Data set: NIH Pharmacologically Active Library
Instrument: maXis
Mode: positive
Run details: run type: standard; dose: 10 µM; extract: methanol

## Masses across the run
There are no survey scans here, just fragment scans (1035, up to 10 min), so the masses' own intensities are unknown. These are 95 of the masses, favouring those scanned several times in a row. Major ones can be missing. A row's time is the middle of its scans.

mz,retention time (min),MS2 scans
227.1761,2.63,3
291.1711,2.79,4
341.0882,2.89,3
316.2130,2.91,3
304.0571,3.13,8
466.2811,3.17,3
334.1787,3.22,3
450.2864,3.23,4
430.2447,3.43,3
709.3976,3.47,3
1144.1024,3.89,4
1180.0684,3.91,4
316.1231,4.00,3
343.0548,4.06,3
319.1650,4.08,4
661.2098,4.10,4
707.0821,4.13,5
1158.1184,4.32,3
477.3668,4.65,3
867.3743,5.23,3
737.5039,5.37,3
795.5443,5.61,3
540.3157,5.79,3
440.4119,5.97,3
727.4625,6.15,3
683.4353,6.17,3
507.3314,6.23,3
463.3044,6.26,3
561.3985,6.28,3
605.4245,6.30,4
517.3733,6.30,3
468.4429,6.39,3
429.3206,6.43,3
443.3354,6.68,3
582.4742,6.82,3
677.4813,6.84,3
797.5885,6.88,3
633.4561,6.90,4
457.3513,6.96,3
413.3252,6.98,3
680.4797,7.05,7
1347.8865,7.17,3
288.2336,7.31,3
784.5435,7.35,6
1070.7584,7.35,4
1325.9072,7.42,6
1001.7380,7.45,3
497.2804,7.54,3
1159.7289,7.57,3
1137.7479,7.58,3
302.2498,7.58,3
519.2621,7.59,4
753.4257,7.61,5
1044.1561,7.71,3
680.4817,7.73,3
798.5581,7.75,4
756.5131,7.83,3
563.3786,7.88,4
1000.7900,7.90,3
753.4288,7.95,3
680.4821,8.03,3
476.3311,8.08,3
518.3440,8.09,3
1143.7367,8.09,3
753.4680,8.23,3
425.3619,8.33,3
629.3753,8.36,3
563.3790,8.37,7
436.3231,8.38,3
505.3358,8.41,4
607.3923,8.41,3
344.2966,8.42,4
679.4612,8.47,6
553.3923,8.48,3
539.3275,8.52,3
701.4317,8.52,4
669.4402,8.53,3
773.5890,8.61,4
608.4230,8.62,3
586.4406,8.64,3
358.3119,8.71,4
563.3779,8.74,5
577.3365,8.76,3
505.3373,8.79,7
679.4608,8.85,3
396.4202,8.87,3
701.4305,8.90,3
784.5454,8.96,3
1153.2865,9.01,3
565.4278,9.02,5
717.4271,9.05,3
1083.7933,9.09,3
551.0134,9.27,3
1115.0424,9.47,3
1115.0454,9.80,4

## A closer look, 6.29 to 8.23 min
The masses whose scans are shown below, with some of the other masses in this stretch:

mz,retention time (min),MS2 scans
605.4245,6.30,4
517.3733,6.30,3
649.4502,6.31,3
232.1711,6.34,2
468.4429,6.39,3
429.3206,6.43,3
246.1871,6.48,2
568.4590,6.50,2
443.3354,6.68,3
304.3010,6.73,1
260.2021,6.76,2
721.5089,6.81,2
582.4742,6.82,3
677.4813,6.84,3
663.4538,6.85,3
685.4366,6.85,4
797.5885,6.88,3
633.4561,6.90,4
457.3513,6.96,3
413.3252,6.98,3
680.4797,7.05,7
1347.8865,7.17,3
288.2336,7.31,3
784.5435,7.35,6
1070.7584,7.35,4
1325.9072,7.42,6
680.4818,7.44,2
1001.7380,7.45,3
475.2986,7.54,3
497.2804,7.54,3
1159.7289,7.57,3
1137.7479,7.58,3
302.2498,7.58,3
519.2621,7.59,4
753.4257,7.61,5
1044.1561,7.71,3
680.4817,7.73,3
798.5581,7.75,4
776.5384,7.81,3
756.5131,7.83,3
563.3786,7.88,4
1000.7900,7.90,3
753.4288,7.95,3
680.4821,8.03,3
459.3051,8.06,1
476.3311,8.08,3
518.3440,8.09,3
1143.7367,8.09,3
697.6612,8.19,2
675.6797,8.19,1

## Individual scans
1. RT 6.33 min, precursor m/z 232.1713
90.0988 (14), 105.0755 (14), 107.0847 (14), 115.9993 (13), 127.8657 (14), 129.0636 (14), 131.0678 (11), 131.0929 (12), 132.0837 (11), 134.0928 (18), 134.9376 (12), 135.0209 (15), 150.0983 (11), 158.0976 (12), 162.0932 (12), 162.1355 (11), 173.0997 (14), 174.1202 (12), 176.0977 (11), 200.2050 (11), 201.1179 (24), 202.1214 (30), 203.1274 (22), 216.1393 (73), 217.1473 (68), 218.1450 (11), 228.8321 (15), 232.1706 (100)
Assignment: Tentative composition C15H22NO+. Some main peaks are unassigned, so the spectrum may be mixed.

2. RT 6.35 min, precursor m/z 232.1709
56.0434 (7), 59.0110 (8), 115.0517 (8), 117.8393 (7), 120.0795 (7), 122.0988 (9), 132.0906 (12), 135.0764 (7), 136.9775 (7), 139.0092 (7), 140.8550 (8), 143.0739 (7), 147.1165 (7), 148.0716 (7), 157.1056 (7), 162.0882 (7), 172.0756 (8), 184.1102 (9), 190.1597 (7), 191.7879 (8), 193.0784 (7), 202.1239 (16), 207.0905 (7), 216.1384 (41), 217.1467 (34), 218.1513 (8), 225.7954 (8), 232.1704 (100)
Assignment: Tentative composition C15H22NO+.

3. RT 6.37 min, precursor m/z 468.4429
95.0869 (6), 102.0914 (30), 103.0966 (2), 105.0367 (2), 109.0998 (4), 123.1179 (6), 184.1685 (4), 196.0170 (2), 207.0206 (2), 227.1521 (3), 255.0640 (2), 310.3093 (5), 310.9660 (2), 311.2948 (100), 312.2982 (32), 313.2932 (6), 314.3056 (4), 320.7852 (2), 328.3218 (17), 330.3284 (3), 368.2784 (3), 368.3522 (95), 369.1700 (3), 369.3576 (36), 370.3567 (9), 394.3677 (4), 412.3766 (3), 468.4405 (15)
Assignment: Tentatively CCCCCCCCCCCCCCCCCC(=O)OCCN1C(C)(C)CC(O)CC1(C)C or a related isomer (C29H57NO3, [M+H]+). Likely class: Fatty Acyls.
Peaks: 468.4405 = precursor; 394.3677 = C25H48NO2+; 368.3522 = C23H46NO2+; 328.3218 = C20H42NO2+; 311.2948 = C20H39O2+; 310.3093 = C20H40NO+; 184.1685 = C11H22NO+; 123.1179 = C9H15+; 102.0914 = C5H12NO+; 95.0869 = C7H11+

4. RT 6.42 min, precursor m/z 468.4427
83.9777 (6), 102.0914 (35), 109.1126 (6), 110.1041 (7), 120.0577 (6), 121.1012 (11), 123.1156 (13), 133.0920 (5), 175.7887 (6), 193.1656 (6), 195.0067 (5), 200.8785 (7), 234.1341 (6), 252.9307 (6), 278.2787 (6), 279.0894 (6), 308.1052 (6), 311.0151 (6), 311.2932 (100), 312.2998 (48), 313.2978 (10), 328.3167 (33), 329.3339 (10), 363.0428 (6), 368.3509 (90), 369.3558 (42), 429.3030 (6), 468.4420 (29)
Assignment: Tentatively CCCCCCCCCCCCCCCCCC(=O)OCCN1C(C)(C)CC(O)CC1(C)C or a related isomer (C29H57NO3, [M+H]+). Likely class: Fatty Acyls.
Peaks: 468.4420 = precursor; 368.3509 = C23H46NO2+; 328.3167 = C20H42NO2+; 311.2932 = C20H39O2+; 123.1156 = C9H15+; 121.1012 = C9H13+; 102.0914 = C5H12NO+

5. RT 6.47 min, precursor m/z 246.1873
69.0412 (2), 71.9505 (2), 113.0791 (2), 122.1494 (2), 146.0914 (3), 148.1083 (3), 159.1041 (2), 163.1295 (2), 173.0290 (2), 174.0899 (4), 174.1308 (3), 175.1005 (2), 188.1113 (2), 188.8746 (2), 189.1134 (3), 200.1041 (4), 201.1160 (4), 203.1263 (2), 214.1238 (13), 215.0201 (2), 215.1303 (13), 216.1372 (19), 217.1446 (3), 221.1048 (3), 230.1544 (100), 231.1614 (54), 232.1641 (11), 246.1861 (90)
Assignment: Likely formula C16H23NO ([M+H]+, ion C16H24NO+).
Peaks: 246.1861 = precursor; 230.1544 = C15H20NO+; 216.1372 = C14H18NO+
Ranked candidates for C16H23NO [M+H]+: 5,7-ditert-butyl-2-methyl-1,3-benzoxazole, Cc1nc2cc(C(C)(C)C)cc(C(C)(C)C)c2o1 33%; 6,8-ditert-butyl-2H-pyrano[2,3-c]pyridine, CC(C)(C)c1cc2c(c(C(C)(C)C)n1)OCC=C2 4%; not listed 63%

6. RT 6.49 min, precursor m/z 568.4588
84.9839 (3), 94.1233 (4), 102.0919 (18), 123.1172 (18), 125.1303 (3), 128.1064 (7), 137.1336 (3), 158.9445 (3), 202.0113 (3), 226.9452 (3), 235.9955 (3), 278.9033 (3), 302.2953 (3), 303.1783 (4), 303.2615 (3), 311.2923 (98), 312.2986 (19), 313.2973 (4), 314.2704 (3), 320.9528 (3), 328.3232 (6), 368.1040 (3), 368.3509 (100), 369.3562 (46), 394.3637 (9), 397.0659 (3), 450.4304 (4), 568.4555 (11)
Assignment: Likely formula C33H61NO6 ([M+H]+, ion C33H62NO6+).
Peaks: 568.4555 = precursor; 394.3637 = C25H48NO2+; 368.3509 = C23H46NO2+; 328.3232 = C20H42NO2+; 311.2923 = C20H39O2+; 128.1064 = C7H14NO+; 123.1172 = C9H15+; 102.0919 = C5H12NO+
Ranked candidates for C33H61NO6 [M+H]+: CCCCCCCCCCCCCCCCCC(=O)OCCN1C(C)(C)CC(OC(=O)CCC(=O)O)CC1(C)C (in silico) 21%; not listed 79%

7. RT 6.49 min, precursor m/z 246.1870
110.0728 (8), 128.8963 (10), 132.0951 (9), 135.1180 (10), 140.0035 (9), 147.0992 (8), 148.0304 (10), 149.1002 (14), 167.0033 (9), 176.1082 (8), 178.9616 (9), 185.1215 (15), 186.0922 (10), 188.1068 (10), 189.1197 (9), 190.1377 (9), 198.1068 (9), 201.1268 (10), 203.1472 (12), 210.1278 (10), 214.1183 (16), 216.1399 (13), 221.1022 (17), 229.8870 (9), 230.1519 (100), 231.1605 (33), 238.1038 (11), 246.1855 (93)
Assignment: Tentative composition C16H24NO+.
Peaks: 246.1855 = precursor; 230.1519 = C15H20NO+; 216.1399 = C14H18NO+; 201.1268 = C14H17O+; 188.1068 = C12H14NO+; 176.1082 = C11H14NO+; 135.1180 = C10H15+

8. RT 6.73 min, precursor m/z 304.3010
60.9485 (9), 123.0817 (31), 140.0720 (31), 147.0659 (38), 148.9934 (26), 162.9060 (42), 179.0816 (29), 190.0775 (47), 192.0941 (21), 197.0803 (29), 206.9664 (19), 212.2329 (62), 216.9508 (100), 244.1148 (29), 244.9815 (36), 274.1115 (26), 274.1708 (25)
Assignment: Tentative composition C21H38N+. This scan alone may not settle the call. Some main peaks are unassigned, so the spectrum may be mixed.

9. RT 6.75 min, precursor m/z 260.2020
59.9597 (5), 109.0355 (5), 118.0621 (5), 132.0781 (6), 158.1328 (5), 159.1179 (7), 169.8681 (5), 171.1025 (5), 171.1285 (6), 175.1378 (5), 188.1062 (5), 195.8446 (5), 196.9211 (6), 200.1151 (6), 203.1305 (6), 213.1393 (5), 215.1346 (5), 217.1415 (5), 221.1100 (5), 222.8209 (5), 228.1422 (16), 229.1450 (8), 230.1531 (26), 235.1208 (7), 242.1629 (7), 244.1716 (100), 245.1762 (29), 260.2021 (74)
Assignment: Likely formula C17H25NO ([M+H]+, ion C17H26NO+).
Peaks: 260.2021 = precursor; 244.1716 = C16H22NO+; 230.1531 = C15H20NO+; 188.1062 = C12H14NO+; 159.1179 = C12H15+

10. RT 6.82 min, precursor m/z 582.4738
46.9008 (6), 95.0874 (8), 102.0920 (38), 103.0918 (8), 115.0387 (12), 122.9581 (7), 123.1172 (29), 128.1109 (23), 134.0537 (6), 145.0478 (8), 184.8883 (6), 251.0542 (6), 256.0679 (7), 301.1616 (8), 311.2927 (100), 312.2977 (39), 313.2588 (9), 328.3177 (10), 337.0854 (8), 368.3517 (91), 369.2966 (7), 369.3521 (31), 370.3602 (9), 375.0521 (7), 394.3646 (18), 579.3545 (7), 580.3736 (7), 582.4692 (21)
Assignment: Tentative composition C34H64NO6+. This scan alone may not settle the call.
Peaks: 582.4692 = precursor; 394.3646 = C25H48NO2+; 369.2966 = C22H41O4+; 368.3517 = C23H46NO2+; 328.3177 = C20H42NO2+; 311.2927 = C20H39O2+; 301.1616 = C15H25O6+; 145.0478 = C6H9O4+; 123.1172 = C9H15+; 115.0387 = C5H7O3+; 102.0920 = C5H12NO+

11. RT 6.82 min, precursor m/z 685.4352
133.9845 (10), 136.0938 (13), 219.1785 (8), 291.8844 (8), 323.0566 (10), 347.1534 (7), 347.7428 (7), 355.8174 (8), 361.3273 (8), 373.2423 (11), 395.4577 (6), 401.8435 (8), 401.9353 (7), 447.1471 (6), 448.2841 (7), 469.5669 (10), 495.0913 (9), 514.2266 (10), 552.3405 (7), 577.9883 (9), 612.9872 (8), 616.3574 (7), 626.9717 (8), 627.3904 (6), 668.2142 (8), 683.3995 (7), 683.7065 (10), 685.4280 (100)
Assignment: Tentative composition C42H63NaO4P+. This ion alone may not settle the call.

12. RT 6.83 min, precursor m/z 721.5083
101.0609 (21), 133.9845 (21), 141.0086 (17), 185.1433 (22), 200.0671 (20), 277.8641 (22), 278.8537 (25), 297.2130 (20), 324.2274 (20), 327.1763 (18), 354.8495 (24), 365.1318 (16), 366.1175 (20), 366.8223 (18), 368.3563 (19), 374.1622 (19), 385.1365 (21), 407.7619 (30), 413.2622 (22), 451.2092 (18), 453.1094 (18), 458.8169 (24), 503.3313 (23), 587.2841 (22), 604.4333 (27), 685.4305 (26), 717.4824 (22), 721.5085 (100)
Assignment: Tentative composition C44H70N2O4P+. This ion alone may not settle the call.

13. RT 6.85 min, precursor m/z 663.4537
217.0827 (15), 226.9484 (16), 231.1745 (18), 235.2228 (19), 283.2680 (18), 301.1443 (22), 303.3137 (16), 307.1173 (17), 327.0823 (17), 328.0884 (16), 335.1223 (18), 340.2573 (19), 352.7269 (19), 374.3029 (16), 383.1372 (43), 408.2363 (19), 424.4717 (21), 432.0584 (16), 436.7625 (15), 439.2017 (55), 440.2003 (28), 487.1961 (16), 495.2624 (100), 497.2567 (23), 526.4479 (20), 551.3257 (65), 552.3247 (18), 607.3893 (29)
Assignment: Ion formula C42H64O4P+; adduct and structure open.

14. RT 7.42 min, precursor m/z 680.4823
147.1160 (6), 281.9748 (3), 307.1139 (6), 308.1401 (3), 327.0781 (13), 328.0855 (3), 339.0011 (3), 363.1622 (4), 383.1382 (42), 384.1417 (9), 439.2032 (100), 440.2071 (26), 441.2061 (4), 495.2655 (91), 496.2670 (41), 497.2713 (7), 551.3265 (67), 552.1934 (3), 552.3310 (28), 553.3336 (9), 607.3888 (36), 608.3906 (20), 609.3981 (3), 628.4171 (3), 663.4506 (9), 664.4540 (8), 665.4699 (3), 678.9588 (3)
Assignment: Ion formula C42H67NO4P+; adduct and structure open. Likely class: Organic phosphoric acids and derivatives.
Peaks: 664.4540 = C41H63NO4P+; 663.4506 = C42H64O4P+; 608.3906 = C37H55NO4P+; 607.3888 = C38H56O4P+; 551.3265 = C34H48O4P+; 495.2655 = C30H40O4P+; 439.2032 = C26H32O4P+; 383.1382 = C22H24O4P+; 307.1139 = C23H15O+; 147.1160 = C11H15+

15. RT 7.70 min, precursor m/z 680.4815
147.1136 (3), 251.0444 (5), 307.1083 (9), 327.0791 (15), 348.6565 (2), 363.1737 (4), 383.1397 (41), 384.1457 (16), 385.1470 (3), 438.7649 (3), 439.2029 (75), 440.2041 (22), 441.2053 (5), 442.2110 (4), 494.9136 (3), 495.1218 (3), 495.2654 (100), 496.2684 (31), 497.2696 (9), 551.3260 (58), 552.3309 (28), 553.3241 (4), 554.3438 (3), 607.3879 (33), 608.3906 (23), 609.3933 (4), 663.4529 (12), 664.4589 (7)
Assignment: Ion formula C42H67NO4P+; adduct and structure open. Likely class: Organic phosphoric acids and derivatives.
Peaks: 663.4529 = C42H64O4P+; 608.3906 = C37H55NO4P+; 607.3879 = C38H56O4P+; 551.3260 = C34H48O4P+; 495.2654 = C30H40O4P+; 439.2029 = C26H32O4P+; 383.1397 = C22H24O4P+; 251.0444 = C12H12O4P+

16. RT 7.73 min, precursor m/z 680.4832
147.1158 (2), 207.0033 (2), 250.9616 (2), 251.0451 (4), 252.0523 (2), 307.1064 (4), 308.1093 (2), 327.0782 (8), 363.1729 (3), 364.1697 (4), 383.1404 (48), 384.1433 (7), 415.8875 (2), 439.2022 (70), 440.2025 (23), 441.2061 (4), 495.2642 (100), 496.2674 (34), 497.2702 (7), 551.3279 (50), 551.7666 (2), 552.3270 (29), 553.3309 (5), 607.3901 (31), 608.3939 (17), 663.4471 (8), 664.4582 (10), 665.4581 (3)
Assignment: Ion formula C42H67NO4P+; adduct and structure open. Likely class: Organic phosphoric acids and derivatives.
Peaks: 663.4471 = C42H64O4P+; 607.3901 = C38H56O4P+; 552.3270 = C33H47NO4P+; 551.3279 = C34H48O4P+; 495.2642 = C30H40O4P+; 439.2022 = C26H32O4P+; 383.1404 = C22H24O4P+; 251.0451 = C12H12O4P+

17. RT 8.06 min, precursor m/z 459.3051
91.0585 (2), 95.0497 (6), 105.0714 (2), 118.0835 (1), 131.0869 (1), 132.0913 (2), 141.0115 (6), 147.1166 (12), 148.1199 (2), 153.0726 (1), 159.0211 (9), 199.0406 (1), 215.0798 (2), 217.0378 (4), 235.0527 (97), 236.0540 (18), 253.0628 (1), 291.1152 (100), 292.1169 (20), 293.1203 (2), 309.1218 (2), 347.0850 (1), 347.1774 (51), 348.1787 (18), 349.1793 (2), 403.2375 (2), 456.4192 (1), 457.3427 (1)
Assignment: Likely formula C28H43O3P ([M+H]+, ion C28H44O3P+).
Peaks: 347.1774 = C20H28O3P+; 291.1152 = C16H20O3P+; 147.1166 = C11H15+
Ranked candidates for C28H43O3P [M+H]+: bis(2,4-ditert-butylphenyl) hydrogen phosphite, CC(C)(C)c1ccc(OP(O)Oc2ccc(C(C)(C)C)cc2C(C)(C)C)c(C(C)(C)C)c1 49%; bis(3,5-ditert-butylphenyl) hydrogen phosphite, CC(C)(C)c1cc(OP(O)Oc2cc(C(C)(C)C)cc(C(C)(C)C)c2)cc(C(C)(C)C)c1 3%; bis(3,4-ditert-butylphenyl) hydrogen phosphite, CC(C)(C)c1ccc(OP(O)Oc2ccc(C(C)(C)C)c(C(C)(C)C)c2)cc1C(C)(C)C 3%; not listed 45%

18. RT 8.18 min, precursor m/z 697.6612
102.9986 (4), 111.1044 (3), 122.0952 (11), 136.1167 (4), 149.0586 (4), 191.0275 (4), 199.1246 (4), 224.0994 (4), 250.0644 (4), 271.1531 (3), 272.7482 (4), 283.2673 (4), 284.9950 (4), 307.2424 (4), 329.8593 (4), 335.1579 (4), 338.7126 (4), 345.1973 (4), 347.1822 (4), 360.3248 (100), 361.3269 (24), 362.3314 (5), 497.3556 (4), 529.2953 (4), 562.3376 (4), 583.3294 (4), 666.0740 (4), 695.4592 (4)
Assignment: Ion formula C44H86N2NaO2+; adduct and structure open. This ion alone may not settle the call.

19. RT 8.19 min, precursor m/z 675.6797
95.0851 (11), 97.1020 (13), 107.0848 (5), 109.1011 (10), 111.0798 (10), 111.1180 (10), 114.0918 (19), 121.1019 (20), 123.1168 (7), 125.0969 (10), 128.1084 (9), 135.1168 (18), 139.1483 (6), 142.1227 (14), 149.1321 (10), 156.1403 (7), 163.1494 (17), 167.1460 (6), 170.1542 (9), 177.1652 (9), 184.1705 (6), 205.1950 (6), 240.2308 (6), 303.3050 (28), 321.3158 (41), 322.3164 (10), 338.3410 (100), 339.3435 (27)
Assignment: Ion formula C44H87N2O2+; adduct and structure open.
Peaks: 338.3410 = C22H44NO+; 321.3158 = C22H41O+; 303.3050 = C22H39+; 240.2308 = C15H30NO+; 205.1950 = C15H25+; 184.1705 = C11H22NO+; 177.1652 = C13H21+; 170.1542 = C10H20NO+; 163.1494 = C12H19+; 149.1321 = C11H17+; 142.1227 = C8H16NO+; 139.1483 = C10H19+; 135.1168 = C10H15+; 128.1084 = C7H14NO+; 125.0969 = C8H13O+; 123.1168 = C9H15+; 121.1019 = C9H13+; 114.0918 = C6H12NO+; 111.1180 = C8H15+; 111.0798 = C7H11O+; 109.1011 = C8H13+; 107.0848 = C8H11+; 97.1020 = C7H13+; 95.0851 = C7H11+

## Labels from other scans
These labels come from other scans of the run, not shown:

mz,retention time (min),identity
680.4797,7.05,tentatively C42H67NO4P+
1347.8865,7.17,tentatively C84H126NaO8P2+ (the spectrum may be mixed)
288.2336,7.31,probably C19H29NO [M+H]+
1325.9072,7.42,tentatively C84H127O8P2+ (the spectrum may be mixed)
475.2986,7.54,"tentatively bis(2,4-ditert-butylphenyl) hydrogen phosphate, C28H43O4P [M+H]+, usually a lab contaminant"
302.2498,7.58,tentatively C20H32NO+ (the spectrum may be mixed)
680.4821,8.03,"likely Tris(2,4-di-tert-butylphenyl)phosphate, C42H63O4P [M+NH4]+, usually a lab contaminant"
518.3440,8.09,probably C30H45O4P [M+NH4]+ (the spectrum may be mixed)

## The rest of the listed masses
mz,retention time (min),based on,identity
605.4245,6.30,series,"probably a PEG-type polymer or detergent, in a series 44.026 Da apart in neutral mass"
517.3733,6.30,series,"probably a PEG-type polymer or detergent, in a series 44.026 Da apart in neutral mass"
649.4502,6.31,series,"probably a PEG-type polymer or detergent, in a series 44.026 Da apart in neutral mass"
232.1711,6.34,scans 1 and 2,tentatively C15H22NO+ (the spectrum may be mixed)
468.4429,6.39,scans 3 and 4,"tentatively CCCCCCCCCCCCCCCCCC(=O)OCCN1C(C)(C)CC(O)CC1(C)C or an isomer, C29H57NO3 [M+H]+, usually a lab contaminant"
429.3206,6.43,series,"probably a PEG-type polymer or detergent, in a series 44.026 Da apart in neutral mass"
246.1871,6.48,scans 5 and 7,probably C16H23NO [M+H]+
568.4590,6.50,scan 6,probably C33H61NO6 [M+H]+
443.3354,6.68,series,"probably a PEG-type polymer or detergent, in a series 44.026 Da apart in neutral mass"
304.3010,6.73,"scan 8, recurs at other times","tentatively C21H38N+ (the spectrum may be mixed) (perhaps background, or a peak's tail)"
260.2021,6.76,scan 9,probably C17H25NO [M+H]+
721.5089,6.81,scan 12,tentatively C44H70N2O4P+
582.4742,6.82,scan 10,tentatively C34H64NO6+
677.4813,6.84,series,"probably a PEG-type polymer or detergent, in a series 44.026 Da apart in neutral mass"
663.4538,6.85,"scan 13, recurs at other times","probably C42H64O4P+ (perhaps background, or a peak's tail)"
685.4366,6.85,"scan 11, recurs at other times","tentatively C42H63NaO4P+ (perhaps background, or a peak's tail)"
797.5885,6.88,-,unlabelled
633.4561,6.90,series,"probably a PEG-type polymer or detergent, in a series 44.026 Da apart in neutral mass"
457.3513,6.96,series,"probably a PEG-type polymer or detergent, in a series 44.026 Da apart in neutral mass"
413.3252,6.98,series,"probably a PEG-type polymer or detergent, in a series 44.026 Da apart in neutral mass"
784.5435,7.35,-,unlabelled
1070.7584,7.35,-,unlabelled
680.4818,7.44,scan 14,C42H67NO4P+
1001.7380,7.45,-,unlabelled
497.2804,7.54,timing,"probably [M+Na]+ of the molecule that gives 475.2986 (C28H43O4P), usually a lab contaminant"
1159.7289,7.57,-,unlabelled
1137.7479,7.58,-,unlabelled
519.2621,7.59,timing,"probably [M+2Na-H]+ of the molecule that gives 475.2986 (C28H43O4P), usually a lab contaminant"
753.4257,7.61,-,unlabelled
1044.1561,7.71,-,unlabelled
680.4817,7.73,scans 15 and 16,C42H67NO4P+
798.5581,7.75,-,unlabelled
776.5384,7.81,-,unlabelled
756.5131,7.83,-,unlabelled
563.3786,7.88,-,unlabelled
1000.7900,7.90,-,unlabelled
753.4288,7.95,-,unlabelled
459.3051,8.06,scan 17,probably C28H43O3P [M+H]+
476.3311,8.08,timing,probably [M+NH4]+ of the molecule that gives 459.3051 (C28H43O3P)
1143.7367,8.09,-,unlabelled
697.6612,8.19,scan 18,probably C44H86N2NaO2+
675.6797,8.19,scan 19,C44H87N2O2+

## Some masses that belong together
- At 7.54 min, 3 masses probably come from one molecule, tentatively bis(2,4-ditert-butylphenyl) hydrogen phosphate (C28H43O4P), usually a lab contaminant: 475.2986 [M+H]+, 497.2804 [M+Na]+ and 519.2621 [M+2Na-H]+.
- At 8.06 min, 2 masses probably come from one molecule, C28H43O3P: 459.3051 [M+H]+ and 476.3311 [M+NH4]+.